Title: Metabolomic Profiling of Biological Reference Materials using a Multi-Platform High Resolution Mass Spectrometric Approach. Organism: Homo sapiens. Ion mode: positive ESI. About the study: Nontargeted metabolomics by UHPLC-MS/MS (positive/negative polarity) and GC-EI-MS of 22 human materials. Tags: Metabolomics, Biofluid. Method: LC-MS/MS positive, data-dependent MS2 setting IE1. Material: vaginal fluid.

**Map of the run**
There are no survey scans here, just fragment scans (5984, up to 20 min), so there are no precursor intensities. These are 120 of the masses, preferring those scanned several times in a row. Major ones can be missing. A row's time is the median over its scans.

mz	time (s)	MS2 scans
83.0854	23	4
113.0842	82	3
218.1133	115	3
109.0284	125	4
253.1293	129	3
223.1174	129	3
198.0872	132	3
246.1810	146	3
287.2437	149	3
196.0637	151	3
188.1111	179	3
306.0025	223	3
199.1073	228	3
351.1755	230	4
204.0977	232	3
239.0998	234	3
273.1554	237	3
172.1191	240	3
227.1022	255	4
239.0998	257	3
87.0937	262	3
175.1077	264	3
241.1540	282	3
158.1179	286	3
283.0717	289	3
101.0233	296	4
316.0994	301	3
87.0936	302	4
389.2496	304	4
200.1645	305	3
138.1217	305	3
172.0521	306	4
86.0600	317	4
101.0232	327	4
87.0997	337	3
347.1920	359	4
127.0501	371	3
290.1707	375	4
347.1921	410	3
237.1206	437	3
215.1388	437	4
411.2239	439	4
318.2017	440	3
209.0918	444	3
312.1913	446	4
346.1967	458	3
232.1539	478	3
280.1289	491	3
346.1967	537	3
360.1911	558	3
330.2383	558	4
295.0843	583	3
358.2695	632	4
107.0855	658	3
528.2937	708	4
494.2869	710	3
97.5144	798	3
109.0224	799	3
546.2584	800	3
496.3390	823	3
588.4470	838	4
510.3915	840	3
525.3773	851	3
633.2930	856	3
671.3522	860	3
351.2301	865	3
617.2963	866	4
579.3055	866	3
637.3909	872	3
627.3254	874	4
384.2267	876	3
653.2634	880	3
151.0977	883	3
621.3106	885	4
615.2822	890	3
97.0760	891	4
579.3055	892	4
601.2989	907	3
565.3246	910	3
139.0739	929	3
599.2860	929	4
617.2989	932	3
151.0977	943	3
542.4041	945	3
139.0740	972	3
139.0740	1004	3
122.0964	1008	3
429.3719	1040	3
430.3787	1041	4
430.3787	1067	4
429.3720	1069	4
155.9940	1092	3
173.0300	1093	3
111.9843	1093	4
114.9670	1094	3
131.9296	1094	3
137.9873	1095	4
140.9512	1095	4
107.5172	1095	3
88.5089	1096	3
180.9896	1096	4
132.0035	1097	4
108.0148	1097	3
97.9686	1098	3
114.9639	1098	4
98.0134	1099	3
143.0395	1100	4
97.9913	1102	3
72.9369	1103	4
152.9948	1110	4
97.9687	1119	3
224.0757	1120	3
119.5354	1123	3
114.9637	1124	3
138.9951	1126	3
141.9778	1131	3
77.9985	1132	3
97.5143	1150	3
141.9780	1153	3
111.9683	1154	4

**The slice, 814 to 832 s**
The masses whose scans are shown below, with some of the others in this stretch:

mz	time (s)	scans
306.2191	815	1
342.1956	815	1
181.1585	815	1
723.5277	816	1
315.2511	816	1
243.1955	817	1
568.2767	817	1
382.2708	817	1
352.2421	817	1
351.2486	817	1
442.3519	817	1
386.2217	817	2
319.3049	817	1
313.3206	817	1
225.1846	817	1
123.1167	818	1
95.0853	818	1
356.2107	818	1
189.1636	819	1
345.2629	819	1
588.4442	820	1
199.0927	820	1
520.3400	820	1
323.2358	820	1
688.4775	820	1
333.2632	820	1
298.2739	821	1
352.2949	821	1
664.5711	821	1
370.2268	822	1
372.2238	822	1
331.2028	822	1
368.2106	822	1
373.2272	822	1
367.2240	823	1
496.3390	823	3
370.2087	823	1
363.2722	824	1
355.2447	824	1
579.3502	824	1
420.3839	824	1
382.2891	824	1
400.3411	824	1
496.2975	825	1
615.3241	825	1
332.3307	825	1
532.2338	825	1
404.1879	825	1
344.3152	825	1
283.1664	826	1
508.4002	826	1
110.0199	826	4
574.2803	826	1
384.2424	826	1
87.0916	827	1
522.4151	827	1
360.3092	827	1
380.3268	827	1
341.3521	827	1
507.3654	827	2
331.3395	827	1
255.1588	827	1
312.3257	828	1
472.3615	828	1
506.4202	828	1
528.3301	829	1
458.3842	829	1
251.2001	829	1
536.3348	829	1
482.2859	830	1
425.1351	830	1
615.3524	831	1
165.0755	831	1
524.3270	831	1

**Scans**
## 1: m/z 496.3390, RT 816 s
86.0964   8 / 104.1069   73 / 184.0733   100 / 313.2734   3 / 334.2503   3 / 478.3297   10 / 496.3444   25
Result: [M+H]+ of LPC 16:0, C24H50NO7P (rule-based lipid annotation).
Peak formulas, by exact mass:
86.0964 C5H12N+
104.1069 C5H14NO+
184.0733 C5H15NO4P+
478.3297 C24H49NO6P+ (loss of H2O)
496.3444 precursor

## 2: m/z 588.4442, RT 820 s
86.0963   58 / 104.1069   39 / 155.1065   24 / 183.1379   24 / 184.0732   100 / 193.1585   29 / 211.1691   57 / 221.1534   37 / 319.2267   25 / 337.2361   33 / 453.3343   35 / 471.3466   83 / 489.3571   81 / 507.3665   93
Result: By mass alone: 155.1065 C9H15O2+, 104.1069 C5H14NO+, 86.0963 C5H12N+. Commonly read as 104.1069 (choline), though other structures fit.

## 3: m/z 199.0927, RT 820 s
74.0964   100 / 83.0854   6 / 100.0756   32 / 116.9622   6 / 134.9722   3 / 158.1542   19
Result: By mass alone: 83.0854 C6H11+.

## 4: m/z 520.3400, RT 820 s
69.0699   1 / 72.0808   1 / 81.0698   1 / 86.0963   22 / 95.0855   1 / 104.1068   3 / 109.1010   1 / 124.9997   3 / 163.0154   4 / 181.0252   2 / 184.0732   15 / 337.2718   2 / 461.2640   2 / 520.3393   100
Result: Ion C26H51NO7P+, likely [M+H]+ of C26H50NO7P; structure open. Likely class: Glycerophospholipids.
Peak formulas, by exact mass:
72.0808 C4H10N+
81.0698 C6H9+
86.0963 C5H12N+
95.0855 C7H11+
104.1068 C5H14NO+
109.1010 C8H13+
124.9997 C2H6O4P+
163.0154 C5H8O4P+
181.0252 C5H10O5P+
184.0732 C5H15NO4P+
520.3393 precursor

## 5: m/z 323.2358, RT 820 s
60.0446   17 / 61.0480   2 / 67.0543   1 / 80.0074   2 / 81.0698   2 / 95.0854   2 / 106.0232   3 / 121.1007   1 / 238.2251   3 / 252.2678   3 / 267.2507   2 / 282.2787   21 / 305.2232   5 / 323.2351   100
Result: By mass alone: 121.1007 C9H13+, 95.0854 C7H11+, 81.0698 C6H9+, 67.0543 C5H7+, 60.0446 C2H6NO+.

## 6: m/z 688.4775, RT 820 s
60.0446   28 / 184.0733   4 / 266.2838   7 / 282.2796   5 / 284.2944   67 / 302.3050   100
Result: Tentative formulas, best first: C40H66NO8+ 0.85. The first would be C40H65NO8 as [M+H]+. If C40H66NO8+: fragments: 302.3050 C18H40NO2+, 284.2944 C18H38NO+, 282.2796 C18H36NO+, 266.2838 C18H36N+, 60.0446 C2H6NO+.

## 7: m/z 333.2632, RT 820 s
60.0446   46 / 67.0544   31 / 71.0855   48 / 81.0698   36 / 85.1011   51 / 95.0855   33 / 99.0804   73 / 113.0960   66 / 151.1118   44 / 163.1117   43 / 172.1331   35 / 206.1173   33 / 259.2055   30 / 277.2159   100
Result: Best ion formula, uncertain: C18H37O5+.
Peak formulas, by exact mass:
67.0544 C5H7+
71.0855 C5H11+
81.0698 C6H9+
85.1011 C6H13+
95.0855 C7H11+
99.0804 C6H11O+
113.0960 C7H13O+
151.1118 C10H15O+
163.1117 C11H15O+

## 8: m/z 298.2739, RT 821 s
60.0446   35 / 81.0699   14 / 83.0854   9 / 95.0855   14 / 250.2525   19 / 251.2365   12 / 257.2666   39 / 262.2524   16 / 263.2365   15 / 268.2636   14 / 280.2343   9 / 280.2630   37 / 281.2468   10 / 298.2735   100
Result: Composition C18H36NO2+; not identified further.
Peak formulas, by exact mass:
60.0446 C2H6NO+
81.0699 C6H9+
83.0854 C6H11+
95.0855 C7H11+
250.2525 C17H32N+ (loss of CH4O2)
251.2365 C17H31O+ (loss of CH5NO)
262.2524 C18H32N+ (loss of 2 H2O)
263.2365 C18H31O+ (loss of H2O + NH3)
268.2636 C17H34NO+ (loss of CH2O)
280.2630 C18H34NO+ (loss of H2O)
281.2468 C18H33O2+ (loss of NH3)
298.2735 precursor

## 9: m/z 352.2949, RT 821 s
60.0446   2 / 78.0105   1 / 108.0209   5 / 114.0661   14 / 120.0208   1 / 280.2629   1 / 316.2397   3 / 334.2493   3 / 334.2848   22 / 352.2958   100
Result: Formula only (level 4): C20H37N3O2, [M+H]+.
Peak formulas, by exact mass:
60.0446 C2H6NO+
108.0209 C6H4O2+•
114.0661 C4H8N3O+
280.2629 C18H34NO+ (loss of C2H4N2O)
334.2848 C20H36N3O+ (loss of H2O)
352.2958 precursor

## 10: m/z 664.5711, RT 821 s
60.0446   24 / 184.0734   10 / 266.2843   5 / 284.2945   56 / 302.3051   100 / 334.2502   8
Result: Tentative formulas, best first: C37H78NO8+ 0.83. If C37H78NO8+: assigned product ions: 302.3051 C18H40NO2+, 284.2945 C18H38NO+, 266.2843 C18H36N+.

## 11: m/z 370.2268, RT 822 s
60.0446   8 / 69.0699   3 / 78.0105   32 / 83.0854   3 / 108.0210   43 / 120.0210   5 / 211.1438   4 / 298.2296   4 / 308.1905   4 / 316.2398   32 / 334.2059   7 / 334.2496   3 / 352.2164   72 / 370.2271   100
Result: Ion C18H38Cl2NO2+, likely [M+H]+ of C18H37Cl2NO2; structure open.
Peak formulas, by exact mass:
60.0446 C2H6NO+
69.0699 C5H9+
78.0105 C2H5ClN+
83.0854 C6H11+
108.0210 C3H7ClNO+
120.0210 C4H7ClNO+
298.2296 C18H33ClN+
308.1905 C16H32Cl2N+ (loss of C2H6O2)
316.2398 C18H35ClNO+
334.2059 C18H34Cl2N+ (loss of 2 H2O)
334.2496 C18H37ClNO2+ (loss of HCl)
352.2164 C18H36Cl2NO+ (loss of H2O)
370.2271 precursor

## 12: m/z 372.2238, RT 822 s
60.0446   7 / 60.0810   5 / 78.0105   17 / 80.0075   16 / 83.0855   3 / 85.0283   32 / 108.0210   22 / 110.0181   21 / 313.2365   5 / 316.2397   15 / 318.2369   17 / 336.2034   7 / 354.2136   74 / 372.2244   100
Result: Best ion formula, uncertain: C18H38Cl2NO2+. The selected precursor is its M+2 isotope peak.

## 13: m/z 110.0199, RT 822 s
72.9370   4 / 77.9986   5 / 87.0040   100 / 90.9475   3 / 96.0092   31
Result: Reads as inorganic or metal-containing ion.

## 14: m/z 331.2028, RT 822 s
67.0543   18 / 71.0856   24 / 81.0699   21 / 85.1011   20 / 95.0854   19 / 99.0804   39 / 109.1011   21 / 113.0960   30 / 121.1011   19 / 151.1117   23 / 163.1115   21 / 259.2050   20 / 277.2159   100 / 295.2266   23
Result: Mass differences fit HCl to 295.2266. By mass alone: 163.1115 C11H15O+, 151.1117 C10H15O+, 121.1011 C9H13+, 113.0960 C7H13O+, 109.1011 C8H13+, 99.0804 C6H11O+, 95.0854 C7H11+, 85.1011 C6H13+, 81.0699 C6H9+, 71.0856 C5H11+, 67.0543 C5H7+.

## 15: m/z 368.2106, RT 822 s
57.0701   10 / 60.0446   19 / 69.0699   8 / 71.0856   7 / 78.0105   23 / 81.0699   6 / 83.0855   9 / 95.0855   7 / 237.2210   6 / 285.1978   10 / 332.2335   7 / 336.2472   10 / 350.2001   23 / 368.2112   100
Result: Mass differences fit H2O to 350.2001, HCl to 332.2335. By mass alone: 95.0855 C7H11+, 83.0855 C6H11+, 81.0699 C6H9+, 71.0856 C5H11+, 69.0699 C5H9+, 60.0446 C2H6NO+, 57.0701 C4H9+.

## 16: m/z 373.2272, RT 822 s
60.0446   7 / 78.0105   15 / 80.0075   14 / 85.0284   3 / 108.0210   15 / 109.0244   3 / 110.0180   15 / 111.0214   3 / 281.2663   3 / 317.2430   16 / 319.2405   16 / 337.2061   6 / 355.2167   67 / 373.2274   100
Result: Best ion formula, uncertain: C25H29N2O+.
Peak formulas, by exact mass:
60.0446 C2H6NO+
355.2167 C25H27N2+ (loss of H2O)
373.2274 precursor

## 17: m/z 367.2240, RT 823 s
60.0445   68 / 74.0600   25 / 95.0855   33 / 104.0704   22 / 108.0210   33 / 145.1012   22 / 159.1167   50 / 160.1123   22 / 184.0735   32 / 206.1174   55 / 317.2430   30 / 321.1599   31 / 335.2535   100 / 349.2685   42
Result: By mass alone: 160.1123 C11H14N+, 159.1167 C12H15+, 145.1012 C11H13+, 104.0704 C4H10NO2+, 95.0855 C7H11+, 74.0600 C3H8NO+, 60.0445 C2H6NO+.

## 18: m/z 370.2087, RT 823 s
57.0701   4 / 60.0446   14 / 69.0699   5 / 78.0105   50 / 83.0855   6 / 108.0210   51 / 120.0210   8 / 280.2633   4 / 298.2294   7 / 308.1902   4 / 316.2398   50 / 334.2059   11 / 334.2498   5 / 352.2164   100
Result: By mass alone: 83.0855 C6H11+, 69.0699 C5H9+, 60.0446 C2H6NO+.

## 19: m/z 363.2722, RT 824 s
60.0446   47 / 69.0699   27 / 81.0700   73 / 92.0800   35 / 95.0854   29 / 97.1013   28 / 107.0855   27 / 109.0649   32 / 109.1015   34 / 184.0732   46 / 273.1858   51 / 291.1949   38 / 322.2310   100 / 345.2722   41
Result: By mass alone: 109.1015 C8H13+, 109.0649 C7H9O+, 107.0855 C8H11+, 97.1013 C7H13+, 95.0854 C7H11+, 81.0700 C6H9+, 69.0699 C5H9+, 60.0446 C2H6NO+.

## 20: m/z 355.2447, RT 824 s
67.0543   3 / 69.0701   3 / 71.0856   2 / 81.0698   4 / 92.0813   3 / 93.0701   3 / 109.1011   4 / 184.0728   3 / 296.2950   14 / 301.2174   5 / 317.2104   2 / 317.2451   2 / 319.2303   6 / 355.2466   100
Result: By mass alone: 109.1011 C8H13+, 93.0701 C7H9+, 81.0698 C6H9+, 71.0856 C5H11+, 69.0701 C5H9+, 67.0543 C5H7+.

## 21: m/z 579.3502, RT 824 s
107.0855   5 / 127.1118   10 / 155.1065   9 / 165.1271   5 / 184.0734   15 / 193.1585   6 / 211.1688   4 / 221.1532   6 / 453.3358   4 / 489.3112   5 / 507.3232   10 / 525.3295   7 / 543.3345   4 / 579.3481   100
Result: By mass alone: 165.1271 C11H17O+, 155.1065 C9H15O2+, 127.1118 C8H15O+, 107.0855 C8H11+.

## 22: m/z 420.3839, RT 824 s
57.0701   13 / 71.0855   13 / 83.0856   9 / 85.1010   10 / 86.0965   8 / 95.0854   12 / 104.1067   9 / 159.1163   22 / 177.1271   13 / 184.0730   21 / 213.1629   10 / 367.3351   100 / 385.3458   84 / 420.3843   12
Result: Best ion formula, uncertain: C27H50NO2+. Likely class: Steroids and steroid derivatives.
Peak formulas, by exact mass:
57.0701 C4H9+
71.0855 C5H11+
83.0856 C6H11+
85.1010 C6H13+
86.0965 C5H12N+
95.0854 C7H11+
104.1067 C5H14NO+
159.1163 C12H15+
177.1271 C12H17O+
213.1629 C16H21+
367.3351 C27H43+ (loss of 2 H2O + NH3)
385.3458 C27H45O+ (loss of H2O + NH3)
420.3843 precursor

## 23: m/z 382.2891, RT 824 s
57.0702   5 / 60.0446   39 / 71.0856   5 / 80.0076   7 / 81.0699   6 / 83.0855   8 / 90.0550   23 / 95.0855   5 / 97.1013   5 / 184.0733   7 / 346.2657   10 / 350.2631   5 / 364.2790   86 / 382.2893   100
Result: Mass differences fit H2O to 364.2790. By mass alone: 97.1013 C7H13+, 95.0855 C7H11+, 90.0550 C3H8NO2+, 83.0855 C6H11+, 81.0699 C6H9+, 71.0856 C5H11+, 60.0446 C2H6NO+, 57.0702 C4H9+.

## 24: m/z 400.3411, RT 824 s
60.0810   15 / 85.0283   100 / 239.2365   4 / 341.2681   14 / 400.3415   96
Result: Composition C23H46NO4+; not identified further. Likely class: Fatty Acyls.
Peak formulas, by exact mass:
60.0810 C3H10N+
85.0283 C4H5O2+
239.2365 C16H31O+
341.2681 C20H37O4+ (loss of C3H9N)
400.3415 precursor

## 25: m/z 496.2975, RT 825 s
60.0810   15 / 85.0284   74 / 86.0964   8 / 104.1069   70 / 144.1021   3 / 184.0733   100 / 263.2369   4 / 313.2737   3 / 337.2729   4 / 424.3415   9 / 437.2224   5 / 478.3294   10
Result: By mass alone: 104.1069 C5H14NO+, 86.0964 C5H12N+, 85.0284 C4H5O2+, 60.0810 C3H10N+. Commonly read as 104.1069 (choline), 85.0284 (the acylcarnitine marker), though other structures fit.

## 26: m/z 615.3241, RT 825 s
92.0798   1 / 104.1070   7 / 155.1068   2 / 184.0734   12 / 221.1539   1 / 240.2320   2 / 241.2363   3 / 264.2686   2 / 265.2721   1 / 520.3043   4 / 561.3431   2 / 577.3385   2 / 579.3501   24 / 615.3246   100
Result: By mass alone: 155.1068 C9H15O2+, 104.1070 C5H14NO+. Commonly read as 104.1070 (choline), though other structures fit.

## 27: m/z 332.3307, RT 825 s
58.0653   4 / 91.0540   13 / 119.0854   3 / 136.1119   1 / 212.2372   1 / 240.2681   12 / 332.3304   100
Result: Composition C23H42N+; not identified further. Likely class: Benzene and substituted derivatives.
Peak formulas, by exact mass:
58.0653 C3H8N+
91.0540 C7H7+
119.0854 C9H11+
136.1119 C9H14N+
212.2372 C14H30N+
240.2681 C16H34N+ (loss of C7H8)
332.3304 precursor

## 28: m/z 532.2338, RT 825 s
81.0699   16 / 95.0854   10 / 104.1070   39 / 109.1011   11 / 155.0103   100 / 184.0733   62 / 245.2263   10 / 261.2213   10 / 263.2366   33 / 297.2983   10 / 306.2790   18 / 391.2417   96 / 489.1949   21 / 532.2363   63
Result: Tentative formulas, best first: C26H39NNaO7S+ 0.26. By mass alone: 109.1011 C8H13+, 104.1070 C5H14NO+, 95.0854 C7H11+, 81.0699 C6H9+. Commonly read as 104.1070 (choline), though other structures fit.

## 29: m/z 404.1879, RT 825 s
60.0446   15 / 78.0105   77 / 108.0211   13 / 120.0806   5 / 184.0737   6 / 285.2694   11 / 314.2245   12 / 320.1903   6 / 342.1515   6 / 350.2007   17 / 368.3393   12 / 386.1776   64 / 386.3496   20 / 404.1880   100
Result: Mass differences fit H2O to 386.1776. By mass alone: 120.0806 C8H10N+, 60.0446 C2H6NO+.

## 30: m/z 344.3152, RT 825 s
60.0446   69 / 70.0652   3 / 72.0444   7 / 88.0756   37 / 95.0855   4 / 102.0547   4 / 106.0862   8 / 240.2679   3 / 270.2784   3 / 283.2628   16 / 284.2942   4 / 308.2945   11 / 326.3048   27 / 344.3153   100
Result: Ion C20H42NO3+, likely [M+H]+ of C20H41NO3; structure open.
Chance of each structure for C20H41NO3 [M+H]+:
CCCCCCCCCCCCCCCC1NC(CO)C(O)C1O (in silico), p=0.13
4-(hydroxymethyl)-2-methyl-6-tetradecyl-1,3-oxazinan-5-ol, CCCCCCCCCCCCCCC1OC(C)NC(CO)C1O, p=0.06
not listed, p=0.81
Peak formulas, by exact mass:
60.0446 C2H6NO+
70.0652 C4H8N+
72.0444 C3H6NO+
88.0756 C4H10NO+
95.0855 C7H11+
102.0547 C4H8NO2+
106.0862 C4H12NO2+
240.2679 C16H34N+
270.2784 C17H36NO+ (loss of C3H6O2)
283.2628 C18H35O2+ (loss of C2H7NO)
284.2942 C18H38NO+ (loss of C2H4O2)
308.2945 C20H38NO+ (loss of 2 H2O)
326.3048 C20H40NO2+ (loss of H2O)
344.3153 precursor

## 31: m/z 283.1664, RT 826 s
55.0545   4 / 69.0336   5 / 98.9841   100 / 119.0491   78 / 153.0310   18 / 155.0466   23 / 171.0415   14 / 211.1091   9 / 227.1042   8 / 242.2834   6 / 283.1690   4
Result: Composition C17H24NaO2+; not identified further. This ion alone may not settle the call.
Peak formulas, by exact mass:
69.0336 C4H5O+
119.0491 C8H7O+
153.0310 C9H6NaO+
155.0466 C9H8NaO+
171.0415 C9H8NaO2+
211.1091 C13H16NaO+ (loss of C4H8O)
227.1042 C13H16NaO2+ (loss of C4H8)
283.1690 precursor

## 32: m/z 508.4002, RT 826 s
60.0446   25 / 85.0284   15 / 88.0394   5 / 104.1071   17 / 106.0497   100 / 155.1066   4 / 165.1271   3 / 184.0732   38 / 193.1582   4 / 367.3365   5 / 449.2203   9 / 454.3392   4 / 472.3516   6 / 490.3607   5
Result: By mass alone: 106.0497 C3H8NO3+, 104.1071 C5H14NO+, 88.0394 C3H6NO2+, 85.0284 C4H5O2+, 60.0446 C2H6NO+. Commonly read as 104.1071 (choline), though other structures fit.

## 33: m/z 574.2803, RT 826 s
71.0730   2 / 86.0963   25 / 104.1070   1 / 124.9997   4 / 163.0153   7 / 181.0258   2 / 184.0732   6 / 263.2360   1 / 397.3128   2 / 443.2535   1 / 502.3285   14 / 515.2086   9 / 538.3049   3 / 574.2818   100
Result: Mass differences fit HCl to 538.3049, C3H9N to 515.2086. By mass alone: 86.0963 C5H12N+.

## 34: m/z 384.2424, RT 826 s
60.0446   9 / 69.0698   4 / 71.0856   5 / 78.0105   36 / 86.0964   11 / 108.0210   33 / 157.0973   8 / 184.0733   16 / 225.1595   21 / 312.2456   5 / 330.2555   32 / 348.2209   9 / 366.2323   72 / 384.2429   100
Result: Tentative formulas, best first: C18H34N5O2S+ 0.10. Mass differences fit H2O to 366.2323, 2 H2O to 348.2209. By mass alone: 157.0973 C7H13N2O2+, 86.0964 C5H12N+, 71.0856 C5H11+, 69.0698 C5H9+, 60.0446 C2H6NO+.

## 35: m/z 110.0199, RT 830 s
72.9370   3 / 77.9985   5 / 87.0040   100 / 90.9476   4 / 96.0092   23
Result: Reads as inorganic or metal-containing ion.

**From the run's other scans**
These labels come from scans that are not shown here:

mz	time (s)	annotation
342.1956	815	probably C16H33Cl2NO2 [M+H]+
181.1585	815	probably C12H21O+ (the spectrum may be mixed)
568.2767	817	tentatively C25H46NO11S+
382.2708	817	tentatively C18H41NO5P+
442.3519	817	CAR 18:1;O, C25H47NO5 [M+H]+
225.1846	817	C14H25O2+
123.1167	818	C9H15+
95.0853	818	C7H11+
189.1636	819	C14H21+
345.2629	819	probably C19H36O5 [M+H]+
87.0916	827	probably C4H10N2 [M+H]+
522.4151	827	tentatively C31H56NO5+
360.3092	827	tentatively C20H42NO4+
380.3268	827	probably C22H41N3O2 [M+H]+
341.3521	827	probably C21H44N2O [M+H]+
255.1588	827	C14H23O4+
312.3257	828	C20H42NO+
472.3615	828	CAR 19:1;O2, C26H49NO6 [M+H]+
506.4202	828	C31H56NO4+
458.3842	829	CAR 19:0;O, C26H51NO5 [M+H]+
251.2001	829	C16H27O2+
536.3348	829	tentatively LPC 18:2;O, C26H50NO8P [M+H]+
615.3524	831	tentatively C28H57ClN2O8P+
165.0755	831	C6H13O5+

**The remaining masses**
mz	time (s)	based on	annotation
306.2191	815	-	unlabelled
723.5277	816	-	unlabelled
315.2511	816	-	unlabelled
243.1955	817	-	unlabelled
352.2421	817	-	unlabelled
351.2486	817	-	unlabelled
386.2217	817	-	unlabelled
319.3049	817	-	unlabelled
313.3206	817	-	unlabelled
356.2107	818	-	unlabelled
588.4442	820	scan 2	unlabelled
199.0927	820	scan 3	unlabelled
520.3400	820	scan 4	probably C26H50NO7P [M+H]+
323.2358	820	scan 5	unlabelled
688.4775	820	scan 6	unlabelled
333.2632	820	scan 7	tentatively C18H37O5+
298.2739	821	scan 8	C18H36NO2+
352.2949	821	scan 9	probably C20H37N3O2 [M+H]+
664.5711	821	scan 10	unlabelled
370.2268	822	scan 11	probably C18H37Cl2NO2 [M+H]+
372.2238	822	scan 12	perhaps an isotope peak of C18H38Cl2NO2+
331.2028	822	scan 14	unlabelled
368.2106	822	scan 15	unlabelled
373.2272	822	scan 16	tentatively C25H29N2O+
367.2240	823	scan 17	unlabelled
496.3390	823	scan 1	LPC 16:0, C24H50NO7P [M+H]+
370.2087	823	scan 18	unlabelled
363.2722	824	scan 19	unlabelled
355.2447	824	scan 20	unlabelled
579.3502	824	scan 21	unlabelled
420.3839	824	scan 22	tentatively C27H50NO2+
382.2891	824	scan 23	unlabelled
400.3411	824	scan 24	C23H46NO4+
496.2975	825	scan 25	unlabelled
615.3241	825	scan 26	unlabelled
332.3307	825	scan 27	C23H42N+
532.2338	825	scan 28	unlabelled
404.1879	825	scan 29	unlabelled
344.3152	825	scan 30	probably C20H41NO3 [M+H]+
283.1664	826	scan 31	probably C17H24NaO2+
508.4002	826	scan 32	unlabelled
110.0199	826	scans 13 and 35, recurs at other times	probably an inorganic or metal-containing ion (perhaps background, or a peak's tail)
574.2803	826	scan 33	unlabelled
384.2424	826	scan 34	unlabelled
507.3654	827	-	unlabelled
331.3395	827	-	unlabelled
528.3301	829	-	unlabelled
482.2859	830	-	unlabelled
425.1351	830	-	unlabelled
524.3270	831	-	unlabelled